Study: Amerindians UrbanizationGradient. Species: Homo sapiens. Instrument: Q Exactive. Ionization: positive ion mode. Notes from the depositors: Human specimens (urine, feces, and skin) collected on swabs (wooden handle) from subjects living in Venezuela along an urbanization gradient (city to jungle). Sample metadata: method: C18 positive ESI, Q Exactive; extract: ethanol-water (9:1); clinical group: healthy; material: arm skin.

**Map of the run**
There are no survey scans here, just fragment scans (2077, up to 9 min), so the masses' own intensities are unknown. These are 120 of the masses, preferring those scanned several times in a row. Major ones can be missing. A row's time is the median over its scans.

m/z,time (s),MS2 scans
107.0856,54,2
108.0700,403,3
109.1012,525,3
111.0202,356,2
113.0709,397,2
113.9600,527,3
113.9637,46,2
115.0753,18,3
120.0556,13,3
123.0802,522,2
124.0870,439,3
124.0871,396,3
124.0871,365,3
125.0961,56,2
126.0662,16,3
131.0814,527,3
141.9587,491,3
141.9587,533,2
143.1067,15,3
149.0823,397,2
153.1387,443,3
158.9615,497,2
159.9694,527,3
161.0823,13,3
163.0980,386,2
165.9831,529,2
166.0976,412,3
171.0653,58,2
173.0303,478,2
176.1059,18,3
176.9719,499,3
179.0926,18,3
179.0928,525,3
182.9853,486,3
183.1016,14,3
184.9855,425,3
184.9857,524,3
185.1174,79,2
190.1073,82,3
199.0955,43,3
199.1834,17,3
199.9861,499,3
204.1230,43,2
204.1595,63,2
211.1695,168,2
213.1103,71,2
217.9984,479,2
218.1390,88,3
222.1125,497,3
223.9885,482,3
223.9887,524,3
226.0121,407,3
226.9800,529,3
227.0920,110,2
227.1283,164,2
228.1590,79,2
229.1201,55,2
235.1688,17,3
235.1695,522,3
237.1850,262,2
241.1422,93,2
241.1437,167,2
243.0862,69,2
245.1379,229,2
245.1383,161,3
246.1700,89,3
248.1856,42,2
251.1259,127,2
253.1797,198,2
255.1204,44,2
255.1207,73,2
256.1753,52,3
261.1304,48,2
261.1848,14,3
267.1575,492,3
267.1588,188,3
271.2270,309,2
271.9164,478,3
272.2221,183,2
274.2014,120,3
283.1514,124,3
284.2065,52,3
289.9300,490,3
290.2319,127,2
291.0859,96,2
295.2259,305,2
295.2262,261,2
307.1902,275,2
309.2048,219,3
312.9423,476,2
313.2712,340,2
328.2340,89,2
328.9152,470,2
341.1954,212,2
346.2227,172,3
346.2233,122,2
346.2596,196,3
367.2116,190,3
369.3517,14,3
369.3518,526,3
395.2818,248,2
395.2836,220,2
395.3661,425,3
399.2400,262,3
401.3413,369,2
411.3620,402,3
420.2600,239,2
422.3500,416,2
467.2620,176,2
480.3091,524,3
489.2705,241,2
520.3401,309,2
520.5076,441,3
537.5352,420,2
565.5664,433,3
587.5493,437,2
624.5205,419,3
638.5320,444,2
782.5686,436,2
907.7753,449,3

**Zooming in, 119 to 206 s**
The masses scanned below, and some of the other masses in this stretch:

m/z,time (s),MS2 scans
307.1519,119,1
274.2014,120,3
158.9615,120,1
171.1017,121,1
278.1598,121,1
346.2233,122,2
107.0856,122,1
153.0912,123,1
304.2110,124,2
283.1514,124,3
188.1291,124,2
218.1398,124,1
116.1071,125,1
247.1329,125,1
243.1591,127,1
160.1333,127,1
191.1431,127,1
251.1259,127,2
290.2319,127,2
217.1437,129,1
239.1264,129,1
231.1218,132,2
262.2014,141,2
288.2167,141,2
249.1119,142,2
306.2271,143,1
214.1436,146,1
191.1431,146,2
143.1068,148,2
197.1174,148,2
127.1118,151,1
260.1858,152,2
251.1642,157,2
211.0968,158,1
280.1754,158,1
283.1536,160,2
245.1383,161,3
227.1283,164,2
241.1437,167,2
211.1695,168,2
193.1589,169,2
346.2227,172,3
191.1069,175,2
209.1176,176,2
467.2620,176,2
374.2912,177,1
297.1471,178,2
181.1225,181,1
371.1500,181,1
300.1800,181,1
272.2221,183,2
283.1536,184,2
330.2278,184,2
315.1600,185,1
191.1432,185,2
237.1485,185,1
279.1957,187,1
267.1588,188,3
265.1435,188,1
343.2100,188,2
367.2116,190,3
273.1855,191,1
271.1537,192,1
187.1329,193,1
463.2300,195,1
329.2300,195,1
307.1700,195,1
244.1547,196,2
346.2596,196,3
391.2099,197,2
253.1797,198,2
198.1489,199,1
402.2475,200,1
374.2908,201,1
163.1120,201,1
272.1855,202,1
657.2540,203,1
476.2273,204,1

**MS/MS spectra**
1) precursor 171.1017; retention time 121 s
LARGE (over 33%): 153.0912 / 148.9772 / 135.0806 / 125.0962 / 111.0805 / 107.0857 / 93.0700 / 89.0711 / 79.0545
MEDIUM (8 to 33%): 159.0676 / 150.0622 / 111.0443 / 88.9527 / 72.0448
C9H15O3+; most likely C9H14O3 as [M+H]+. No structure assigned. (p = 0.95).
Peak assignments: 79.0545 C6H7+; 93.0700 C7H9+; 107.0857 C8H11+; 111.0443 C6H7O2+; 111.0805 C7H11O+; 135.0806 C9H11O+; 153.0912 C9H13O2+

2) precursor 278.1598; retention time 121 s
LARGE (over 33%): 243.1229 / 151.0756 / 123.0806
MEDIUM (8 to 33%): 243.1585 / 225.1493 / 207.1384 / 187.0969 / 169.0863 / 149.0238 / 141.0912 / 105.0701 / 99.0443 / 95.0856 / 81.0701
C12H24NO6+; most likely C12H20O6 as [M+NH4]+. No structure assigned. (p = 0.96).
Peak assignments: 81.0701 C6H9+; 95.0856 C7H11+; 99.0443 C5H7O2+; 105.0701 C8H9+; 141.0912 C8H13O2+; 149.0238 C8H5O3+; 151.0756 C9H11O2+; 169.0863 C9H13O3+; 187.0969 C9H15O4+; 243.1229 C12H19O5+

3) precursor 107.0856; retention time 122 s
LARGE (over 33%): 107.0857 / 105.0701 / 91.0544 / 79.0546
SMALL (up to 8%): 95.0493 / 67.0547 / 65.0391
The ion is C8H11+. (p = 1.00).
Peak assignments: 65.0391 C5H5+; 67.0547 C5H7+; 79.0546 C6H7+; 91.0544 C7H7+; 107.0857 precursor

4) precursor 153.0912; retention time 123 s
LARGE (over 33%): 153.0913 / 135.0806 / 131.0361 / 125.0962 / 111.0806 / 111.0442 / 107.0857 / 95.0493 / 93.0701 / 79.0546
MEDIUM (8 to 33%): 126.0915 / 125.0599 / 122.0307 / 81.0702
Comes out with scan 1, and together they fit one molecule, C9H14O3, as [M+H]+ there and [M+H-H2O]+ here. The ion is then C9H13O2+.
Peak assignments: 79.0546 C6H7+; 81.0702 C6H9+; 93.0701 C7H9+; 95.0493 C6H7O+; 107.0857 C8H11+; 111.0442 C6H7O2+; 111.0806 C7H11O+; 125.0599 C7H9O2+; 135.0806 C9H11O+; 153.0913 precursor

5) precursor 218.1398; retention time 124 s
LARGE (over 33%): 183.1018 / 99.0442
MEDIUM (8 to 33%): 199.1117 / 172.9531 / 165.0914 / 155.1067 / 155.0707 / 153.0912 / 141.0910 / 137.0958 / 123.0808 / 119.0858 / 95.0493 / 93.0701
C10H20NO4+; most likely C10H16O4 as [M+NH4]+. No structure assigned. (p = 0.95).
Peak assignments: 93.0701 C7H9+; 95.0493 C6H7O+; 99.0442 C5H7O2+; 119.0858 C9H11+; 137.0958 C9H13O+; 141.0910 C8H13O2+; 153.0912 C9H13O2+; 155.0707 C8H11O3+; 155.1067 C9H15O2+; 165.0914 C10H13O2+; 183.1018 C10H15O3+
Candidates for C10H16O4 [M+NH4]+, with the chance of each: 17% 6,9-dioxo-decanoic acid, CC(=O)CCC(=O)CCCCC(=O)O; 83% other

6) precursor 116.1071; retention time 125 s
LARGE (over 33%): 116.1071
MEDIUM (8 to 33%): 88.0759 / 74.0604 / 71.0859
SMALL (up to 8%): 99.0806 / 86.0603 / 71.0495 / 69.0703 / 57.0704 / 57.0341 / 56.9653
The ion is C6H14NO+. (p = 1.00).
Peak assignments: 57.0341 C3H5O+; 57.0704 C4H9+; 69.0703 C5H9+; 71.0495 C4H7O+; 71.0859 C5H11+; 74.0604 C3H8NO+; 86.0603 C4H8NO+; 88.0759 C4H10NO+; 99.0806 C6H11O+; 116.1071 precursor

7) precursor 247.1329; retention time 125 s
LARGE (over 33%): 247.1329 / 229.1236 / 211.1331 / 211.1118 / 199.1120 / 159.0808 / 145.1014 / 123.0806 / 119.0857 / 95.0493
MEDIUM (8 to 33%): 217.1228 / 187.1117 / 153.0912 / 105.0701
The ion is C15H19O3+. (p = 1.00).
Peak assignments: 95.0493 C6H7O+; 105.0701 C8H9+; 119.0857 C9H11+; 145.1014 C11H13+; 153.0912 C9H13O2+; 159.0808 C11H11O+; 187.1117 C13H15O+; 199.1120 C14H15O+; 211.1118 C15H15O+; 217.1228 C14H17O2+; 229.1236 C15H17O2+; 247.1329 precursor

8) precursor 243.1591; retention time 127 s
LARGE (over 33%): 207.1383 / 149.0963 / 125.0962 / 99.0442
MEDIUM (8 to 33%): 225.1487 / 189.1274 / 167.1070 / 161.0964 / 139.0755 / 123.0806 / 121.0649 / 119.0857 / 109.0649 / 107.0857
C13H23O4+; most likely C13H22O4 as [M+H]+. No structure assigned. (p = 0.91).
Peak assignments: 99.0442 C5H7O2+; 107.0857 C8H11+; 109.0649 C7H9O+; 119.0857 C9H11+; 121.0649 C8H9O+; 139.0755 C8H11O2+; 149.0963 C10H13O+; 161.0964 C11H13O+; 167.1070 C10H15O2+; 189.1274 C13H17O+; 207.1383 C13H19O2+; 225.1487 C13H21O3+

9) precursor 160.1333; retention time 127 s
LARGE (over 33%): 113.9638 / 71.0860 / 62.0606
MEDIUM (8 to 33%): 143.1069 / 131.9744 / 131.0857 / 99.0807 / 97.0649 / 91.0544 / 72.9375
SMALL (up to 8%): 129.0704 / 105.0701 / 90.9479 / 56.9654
The ion is C8H18NO2+. (p = 1.00). Likely class: Organonitrogen compounds.
Peak assignments: 62.0606 C2H8NO+; 71.0860 C5H11+; 97.0649 C6H9O+; 99.0807 C6H11O+; 143.1069 C8H15O2+

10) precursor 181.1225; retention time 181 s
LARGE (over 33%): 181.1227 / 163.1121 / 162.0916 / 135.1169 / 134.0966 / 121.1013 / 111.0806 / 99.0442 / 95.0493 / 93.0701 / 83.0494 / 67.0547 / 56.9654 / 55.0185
The ion is C11H17O2+. May be an in-source fragment. (p = 0.99).
Peak assignments: 55.0185 C3H3O+; 67.0547 C5H7+; 83.0494 C5H7O+; 93.0701 C7H9+; 95.0493 C6H7O+; 99.0442 C5H7O2+; 111.0806 C7H11O+; 135.1169 C10H15+; 163.1121 C11H15O+; 181.1227 precursor

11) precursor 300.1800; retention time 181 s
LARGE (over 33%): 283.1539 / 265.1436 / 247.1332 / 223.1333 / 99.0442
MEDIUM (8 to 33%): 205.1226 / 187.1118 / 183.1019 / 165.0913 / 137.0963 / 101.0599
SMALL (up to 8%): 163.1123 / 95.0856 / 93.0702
C15H26NO5+; most likely C15H22O5 as [M+NH4]+. No structure assigned. (p = 0.96).
Peak assignments: 93.0702 C7H9+; 95.0856 C7H11+; 99.0442 C5H7O2+; 101.0599 C5H9O2+; 137.0963 C9H13O+; 163.1123 C11H15O+; 165.0913 C10H13O2+; 183.1019 C10H15O3+; 187.1118 C13H15O+; 205.1226 C13H17O2+; 223.1333 C13H19O3+; 247.1332 C15H19O3+; 265.1436 C15H21O4+; 283.1539 C15H23O5+

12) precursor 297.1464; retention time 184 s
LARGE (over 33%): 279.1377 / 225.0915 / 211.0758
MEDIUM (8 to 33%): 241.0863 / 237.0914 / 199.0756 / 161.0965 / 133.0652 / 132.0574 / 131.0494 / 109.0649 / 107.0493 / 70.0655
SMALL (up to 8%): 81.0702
C19H21O3+; most likely C19H20O3 as [M+H]+. No structure assigned. (p = 0.97).
Peak assignments: 81.0702 C6H9+; 107.0493 C7H7O+; 109.0649 C7H9O+; 131.0494 C9H7O+; 132.0574 C9H8O+•; 133.0652 C9H9O+; 161.0965 C11H13O+; 199.0756 C13H11O2+; 211.0758 C14H11O2+; 225.0915 C15H13O2+; 237.0914 C16H13O2+; 241.0863 C15H13O3+; 279.1377 C19H19O2+
Candidates for C19H20O3 [M+H]+, with the chance of each: 6% Acerogenin L, O=C1CCCCc2ccc(cc2)Oc2cc(ccc2O)CC1; 4% Oc1ccc2cc1Oc1ccc(cc1)CCC(O)CCC=C2 (in silico); 90% other

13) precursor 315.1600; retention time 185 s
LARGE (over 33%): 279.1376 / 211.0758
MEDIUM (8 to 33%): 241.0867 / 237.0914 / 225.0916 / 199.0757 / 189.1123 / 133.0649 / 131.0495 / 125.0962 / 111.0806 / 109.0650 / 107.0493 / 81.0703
The ion is C19H23O4+. (p = 1.00).
Peak assignments: 81.0703 C6H9+; 107.0493 C7H7O+; 109.0650 C7H9O+; 111.0806 C7H11O+; 131.0495 C9H7O+; 133.0649 C9H9O+; 189.1123 C9H17O4+; 199.0757 C13H11O2+; 211.0758 C14H11O2+; 225.0916 C15H13O2+; 237.0914 C16H13O2+; 241.0867 C15H13O3+; 279.1376 C19H19O2+

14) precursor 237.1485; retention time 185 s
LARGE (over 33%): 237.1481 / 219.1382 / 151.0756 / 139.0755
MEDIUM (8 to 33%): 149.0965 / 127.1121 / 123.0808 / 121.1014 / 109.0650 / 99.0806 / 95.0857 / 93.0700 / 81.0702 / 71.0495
The ion is C14H21O3+. (p = 1.00).
Peak assignments: 71.0495 C4H7O+; 81.0702 C6H9+; 93.0700 C7H9+; 95.0857 C7H11+; 99.0806 C6H11O+; 109.0650 C7H9O+; 127.1121 C8H15O+; 139.0755 C8H11O2+; 149.0965 C10H13O+; 151.0756 C9H11O2+; 219.1382 C14H19O2+; 237.1481 precursor

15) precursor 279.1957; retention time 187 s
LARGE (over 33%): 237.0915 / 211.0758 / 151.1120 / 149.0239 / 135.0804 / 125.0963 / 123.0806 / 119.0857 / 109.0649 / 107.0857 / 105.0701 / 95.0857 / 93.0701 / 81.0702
The ion is C17H27O3+. (p = 1.00).
Peak assignments: 81.0702 C6H9+; 93.0701 C7H9+; 95.0857 C7H11+; 105.0701 C8H9+; 107.0857 C8H11+; 109.0649 C7H9O+; 119.0857 C9H11+; 135.0804 C9H11O+; 151.1120 C10H15O+

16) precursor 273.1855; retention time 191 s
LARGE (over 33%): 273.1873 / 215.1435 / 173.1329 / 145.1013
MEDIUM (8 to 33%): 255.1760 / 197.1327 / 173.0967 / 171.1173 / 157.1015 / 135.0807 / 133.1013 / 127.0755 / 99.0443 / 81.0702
The ion is C18H25O2+. This ion alone may not settle the call. (p = 0.96).
Peak assignments: 81.0702 C6H9+; 99.0443 C5H7O2+; 127.0755 C7H11O2+; 135.0807 C9H11O+; 145.1013 C11H13+; 157.1015 C12H13+; 171.1173 C13H15+; 173.0967 C12H13O+; 173.1329 C13H17+; 197.1327 C15H17+; 215.1435 C15H19O+; 255.1760 C18H23O+; 273.1873 precursor

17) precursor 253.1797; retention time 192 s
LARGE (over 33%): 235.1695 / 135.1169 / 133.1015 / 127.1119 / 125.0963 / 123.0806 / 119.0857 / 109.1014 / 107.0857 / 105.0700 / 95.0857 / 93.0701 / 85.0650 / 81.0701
C15H25O3+; most likely C15H24O3 as [M+H]+. No structure assigned. (p = 0.78).
Peak assignments: 81.0701 C6H9+; 85.0650 C5H9O+; 93.0701 C7H9+; 95.0857 C7H11+; 105.0700 C8H9+; 107.0857 C8H11+; 109.1014 C8H13+; 119.0857 C9H11+; 127.1119 C8H15O+; 135.1169 C10H15+; 235.1695 C15H23O2+

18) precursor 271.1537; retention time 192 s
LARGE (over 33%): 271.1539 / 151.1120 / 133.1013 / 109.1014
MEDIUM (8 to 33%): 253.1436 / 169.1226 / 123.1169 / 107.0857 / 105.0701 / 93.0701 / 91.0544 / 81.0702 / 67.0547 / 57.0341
The ion is C14H23O5+. (p = 0.99).
Peak assignments: 57.0341 C3H5O+; 67.0547 C5H7+; 81.0702 C6H9+; 91.0544 C7H7+; 93.0701 C7H9+; 105.0701 C8H9+; 107.0857 C8H11+; 109.1014 C8H13+; 123.1169 C9H15+; 151.1120 C10H15O+; 169.1226 C10H17O2+; 253.1436 C14H21O4+; 271.1539 precursor

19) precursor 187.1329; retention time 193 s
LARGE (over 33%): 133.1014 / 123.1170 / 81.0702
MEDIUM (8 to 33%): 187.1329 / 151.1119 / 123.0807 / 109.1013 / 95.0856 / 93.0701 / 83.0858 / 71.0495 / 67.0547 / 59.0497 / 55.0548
C10H19O3+; most likely C10H18O3 as [M+H]+. No structure assigned. (p = 0.96).
Peak assignments: 55.0548 C4H7+; 59.0497 C3H7O+; 67.0547 C5H7+; 71.0495 C4H7O+; 81.0702 C6H9+; 83.0858 C6H11+; 93.0701 C7H9+; 95.0856 C7H11+; 109.1013 C8H13+; 123.1170 C9H15+; 151.1119 C10H15O+; 187.1329 precursor

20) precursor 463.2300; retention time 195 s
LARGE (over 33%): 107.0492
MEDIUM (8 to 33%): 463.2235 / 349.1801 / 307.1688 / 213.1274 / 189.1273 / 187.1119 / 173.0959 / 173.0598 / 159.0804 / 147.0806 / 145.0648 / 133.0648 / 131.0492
Tentative: 2-[1,7-bis(4-hydroxyphenyl)heptan-3-yloxy]-6-(hydroxymethyl)oxane-3,4,5-triol (C25H34O8, [M+H]+), OCC1OC(OC(CCCCc2ccc(O)cc2)CCc2ccc(O)cc2)C(O)C(O)C1O, or a close isomer. (Diarylheptanoids).
Peak assignments: 107.0492 C7H7O+; 131.0492 C9H7O+; 133.0648 C9H9O+; 145.0648 C10H9O+; 147.0806 C10H11O+; 159.0804 C11H11O+; 173.0598 C11H9O2+; 173.0959 C12H13O+; 187.1119 C13H15O+; 189.1273 C13H17O+; 213.1274 C15H17O+; 349.1801 C23H25O3+

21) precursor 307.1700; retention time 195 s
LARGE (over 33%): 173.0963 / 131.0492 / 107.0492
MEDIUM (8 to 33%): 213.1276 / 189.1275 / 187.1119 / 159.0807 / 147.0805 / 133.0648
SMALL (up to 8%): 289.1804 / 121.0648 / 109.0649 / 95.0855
The ion is C21H23O2+. (p = 0.98).
Peak assignments: 95.0855 C7H11+; 107.0492 C7H7O+; 109.0649 C7H9O+; 121.0648 C8H9O+; 131.0492 C9H7O+; 133.0648 C9H9O+; 147.0805 C10H11O+; 159.0807 C11H11O+; 173.0963 C12H13O+; 187.1119 C13H15O+; 189.1275 C13H17O+; 213.1276 C15H17O+

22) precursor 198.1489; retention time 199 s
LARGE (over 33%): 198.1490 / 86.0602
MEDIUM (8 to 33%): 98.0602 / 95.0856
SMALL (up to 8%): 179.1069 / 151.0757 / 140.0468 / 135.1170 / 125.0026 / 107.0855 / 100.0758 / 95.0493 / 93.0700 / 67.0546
The ion is C11H20NO2+. (p = 0.99).
Peak assignments: 67.0546 C5H7+; 86.0602 C4H8NO+; 93.0700 C7H9+; 95.0493 C6H7O+; 95.0856 C7H11+; 98.0602 C5H8NO+; 100.0758 C5H10NO+; 107.0855 C8H11+; 135.1170 C10H15+; 198.1490 precursor

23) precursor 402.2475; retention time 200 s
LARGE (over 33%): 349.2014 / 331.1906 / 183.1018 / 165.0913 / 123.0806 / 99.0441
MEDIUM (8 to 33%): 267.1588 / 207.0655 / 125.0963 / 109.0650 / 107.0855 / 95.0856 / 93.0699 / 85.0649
C20H36NO7+; most likely C20H32O7 as [M+NH4]+. No structure assigned. (p = 0.97).
Peak assignments: 85.0649 C5H9O+; 93.0699 C7H9+; 95.0856 C7H11+; 99.0441 C5H7O2+; 107.0855 C8H11+; 109.0650 C7H9O+; 165.0913 C10H13O2+; 183.1018 C10H15O3+; 207.0655 C11H11O4+; 267.1588 C15H23O4+; 331.1906 C20H27O4+; 349.2014 C20H29O5+

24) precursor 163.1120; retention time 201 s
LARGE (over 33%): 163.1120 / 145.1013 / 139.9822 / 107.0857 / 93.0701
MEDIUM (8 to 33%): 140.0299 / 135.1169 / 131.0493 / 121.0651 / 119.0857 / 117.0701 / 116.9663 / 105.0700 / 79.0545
The ion is C11H15O+. (p = 1.00).
Peak assignments: 79.0545 C6H7+; 93.0701 C7H9+; 105.0700 C8H9+; 107.0857 C8H11+; 117.0701 C9H9+; 119.0857 C9H11+; 121.0651 C8H9O+; 135.1169 C10H15+; 145.1013 C11H13+; 163.1120 precursor

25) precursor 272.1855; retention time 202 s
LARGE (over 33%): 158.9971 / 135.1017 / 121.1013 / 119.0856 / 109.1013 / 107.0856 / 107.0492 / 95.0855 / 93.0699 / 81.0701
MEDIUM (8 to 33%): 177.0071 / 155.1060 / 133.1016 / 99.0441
C14H26NO4+; most likely C14H22O4 as [M+NH4]+. No structure assigned. (p = 0.93).
Peak assignments: 81.0701 C6H9+; 93.0699 C7H9+; 95.0855 C7H11+; 99.0441 C5H7O2+; 107.0492 C7H7O+; 107.0856 C8H11+; 109.1013 C8H13+; 119.0856 C9H11+; 135.1017 C6H15O3+; 155.1060 C9H15O2+

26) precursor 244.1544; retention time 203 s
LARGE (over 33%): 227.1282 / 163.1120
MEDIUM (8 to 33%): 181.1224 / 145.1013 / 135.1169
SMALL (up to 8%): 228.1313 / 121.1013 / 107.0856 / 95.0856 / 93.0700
The ion is C12H22NO4+. (p = 1.00).
Peak assignments: 93.0700 C7H9+; 95.0856 C7H11+; 107.0856 C8H11+; 135.1169 C10H15+; 145.1013 C11H13+; 163.1120 C11H15O+; 181.1224 C11H17O2+; 227.1282 C12H19O4+

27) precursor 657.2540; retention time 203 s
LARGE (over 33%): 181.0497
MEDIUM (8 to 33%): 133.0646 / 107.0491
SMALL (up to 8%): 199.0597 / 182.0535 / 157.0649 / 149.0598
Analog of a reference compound (O=C(CCc1ccc(O)cc1)CC(CCc1ccc(O)cc1)OC1OC(COC(=O)C=Cc2ccc(O)cc2)C(O)C(O)C1O); mass difference +34.0055, +H2O2. Formula C34H40O13, [M+H]+. Most simply two hydroxyls across a double bond, position undetermined.
Peak assignments: 107.0491 C7H7O+; 133.0646 C9H9O+; 149.0598 C9H9O2+; 157.0649 C11H9O+; 181.0497 C9H9O4+; 199.0597 C9H11O5+

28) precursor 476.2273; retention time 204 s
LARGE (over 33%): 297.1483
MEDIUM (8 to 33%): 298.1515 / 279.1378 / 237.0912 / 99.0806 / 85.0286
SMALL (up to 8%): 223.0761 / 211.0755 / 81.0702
C25H34NO8+; most likely C25H30O8 as [M+NH4]+. No structure assigned. (p = 1.00).
Peak assignments: 81.0702 C6H9+; 85.0286 C4H5O2+; 99.0806 C6H11O+; 211.0755 C14H11O2+; 223.0761 C15H11O2+; 237.0912 C16H13O2+; 279.1378 C19H19O2+; 297.1483 C19H21O3+
Candidates for C25H30O8 [M+NH4]+, with the chance of each: 14% O=C1CCCCc2ccc(O)c(c2)-c2cc(ccc2OC2OC(CO)C(O)C(O)C2O)CC1; 11% O=C1CCCCc2ccc(OC3OC(CO)C(O)C(O)C3O)c(c2)Oc2ccc(cc2)CC1; 75% other

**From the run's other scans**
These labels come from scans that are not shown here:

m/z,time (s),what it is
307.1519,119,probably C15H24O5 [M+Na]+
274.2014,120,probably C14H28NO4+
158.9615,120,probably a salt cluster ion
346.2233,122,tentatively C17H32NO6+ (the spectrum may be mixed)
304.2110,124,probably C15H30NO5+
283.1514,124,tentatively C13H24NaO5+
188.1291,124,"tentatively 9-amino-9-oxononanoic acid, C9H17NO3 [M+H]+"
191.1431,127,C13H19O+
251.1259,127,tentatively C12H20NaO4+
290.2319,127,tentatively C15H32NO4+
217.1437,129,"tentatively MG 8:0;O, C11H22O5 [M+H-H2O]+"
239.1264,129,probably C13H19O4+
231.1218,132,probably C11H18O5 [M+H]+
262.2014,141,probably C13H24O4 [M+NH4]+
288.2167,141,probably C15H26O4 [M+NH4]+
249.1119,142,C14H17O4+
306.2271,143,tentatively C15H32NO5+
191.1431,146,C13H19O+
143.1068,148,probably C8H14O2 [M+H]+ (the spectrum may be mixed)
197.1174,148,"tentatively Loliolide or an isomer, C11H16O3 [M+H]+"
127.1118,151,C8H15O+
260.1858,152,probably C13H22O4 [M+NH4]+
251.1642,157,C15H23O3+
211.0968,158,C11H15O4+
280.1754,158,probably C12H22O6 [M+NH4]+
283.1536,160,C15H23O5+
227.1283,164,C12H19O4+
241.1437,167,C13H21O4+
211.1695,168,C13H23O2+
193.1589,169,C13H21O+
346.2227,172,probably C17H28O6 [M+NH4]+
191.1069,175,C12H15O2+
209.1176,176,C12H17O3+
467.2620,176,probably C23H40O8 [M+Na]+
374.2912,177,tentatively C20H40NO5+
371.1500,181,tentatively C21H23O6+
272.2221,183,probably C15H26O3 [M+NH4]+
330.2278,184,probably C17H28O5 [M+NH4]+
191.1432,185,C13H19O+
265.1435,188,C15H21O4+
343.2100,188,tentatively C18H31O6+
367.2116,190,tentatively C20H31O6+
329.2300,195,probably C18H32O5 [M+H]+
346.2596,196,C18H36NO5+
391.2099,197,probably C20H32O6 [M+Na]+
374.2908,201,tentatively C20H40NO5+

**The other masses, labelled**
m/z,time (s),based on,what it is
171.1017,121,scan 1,probably C9H14O3 [M+H]+
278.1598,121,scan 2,probably C12H20O6 [M+NH4]+
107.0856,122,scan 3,C8H11+
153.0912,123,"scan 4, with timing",probably [M+H-H2O]+ of the molecule that gives 171.1017 (C9H14O3)
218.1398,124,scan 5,probably C10H16O4 [M+NH4]+
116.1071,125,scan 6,C6H14NO+
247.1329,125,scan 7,C15H19O3+
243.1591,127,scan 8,probably C13H22O4 [M+H]+
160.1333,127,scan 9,C8H18NO2+
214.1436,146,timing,probably [M+NH4]+ of the molecule that gives 197.1174 (tentatively Loliolide or an isomer)
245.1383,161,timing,probably [M+H-H2O]+ of the molecule that gives 280.1754 (C12H22O6)
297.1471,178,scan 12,probably C19H20O3 [M+H]+
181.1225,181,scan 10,C11H17O2+
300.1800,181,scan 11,probably C15H22O5 [M+NH4]+
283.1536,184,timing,probably [M+H]+ of the molecule that gives 300.1800 (C15H22O5)
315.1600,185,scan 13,C19H23O4+
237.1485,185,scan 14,C14H21O3+
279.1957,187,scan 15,C17H27O3+
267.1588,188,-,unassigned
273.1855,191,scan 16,probably C18H25O2+
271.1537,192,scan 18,C14H23O5+
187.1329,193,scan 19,probably C10H18O3 [M+H]+
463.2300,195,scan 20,"tentatively 2-[1,7-bis(4-hydroxyphenyl)heptan-3-yloxy]-6-(hydroxymethyl)oxane-3,4,5-triol or an isomer, C25H34O8 [M+H]+"
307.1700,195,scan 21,C21H23O2+
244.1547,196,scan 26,C12H22NO4+
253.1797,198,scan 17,probably C15H24O3 [M+H]+
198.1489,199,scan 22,C11H20NO2+
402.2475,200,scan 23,probably C20H32O7 [M+NH4]+
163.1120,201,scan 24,C11H15O+
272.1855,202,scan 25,probably C14H22O4 [M+NH4]+
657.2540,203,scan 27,probably C34H40O13 [M+H]+
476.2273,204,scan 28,probably C25H30O8 [M+NH4]+

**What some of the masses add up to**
- At 121 s, 2 masses probably come from one molecule, C9H14O3: 171.1017 [M+H]+ and 153.0912 [M+H-H2O]+.
- At 148 s, 2 masses probably come from one molecule, tentatively Loliolide or an isomer (C11H16O3): 197.1174 [M+H]+ and 214.1436 [M+NH4]+.
- At 158 s, 2 masses probably come from one molecule, C12H22O6: 280.1754 [M+NH4]+ and 245.1383 [M+H-H2O]+.
- At 181 s, 2 masses probably come from one molecule, C15H22O5: 300.1800 [M+NH4]+ and 283.1536 [M+H]+.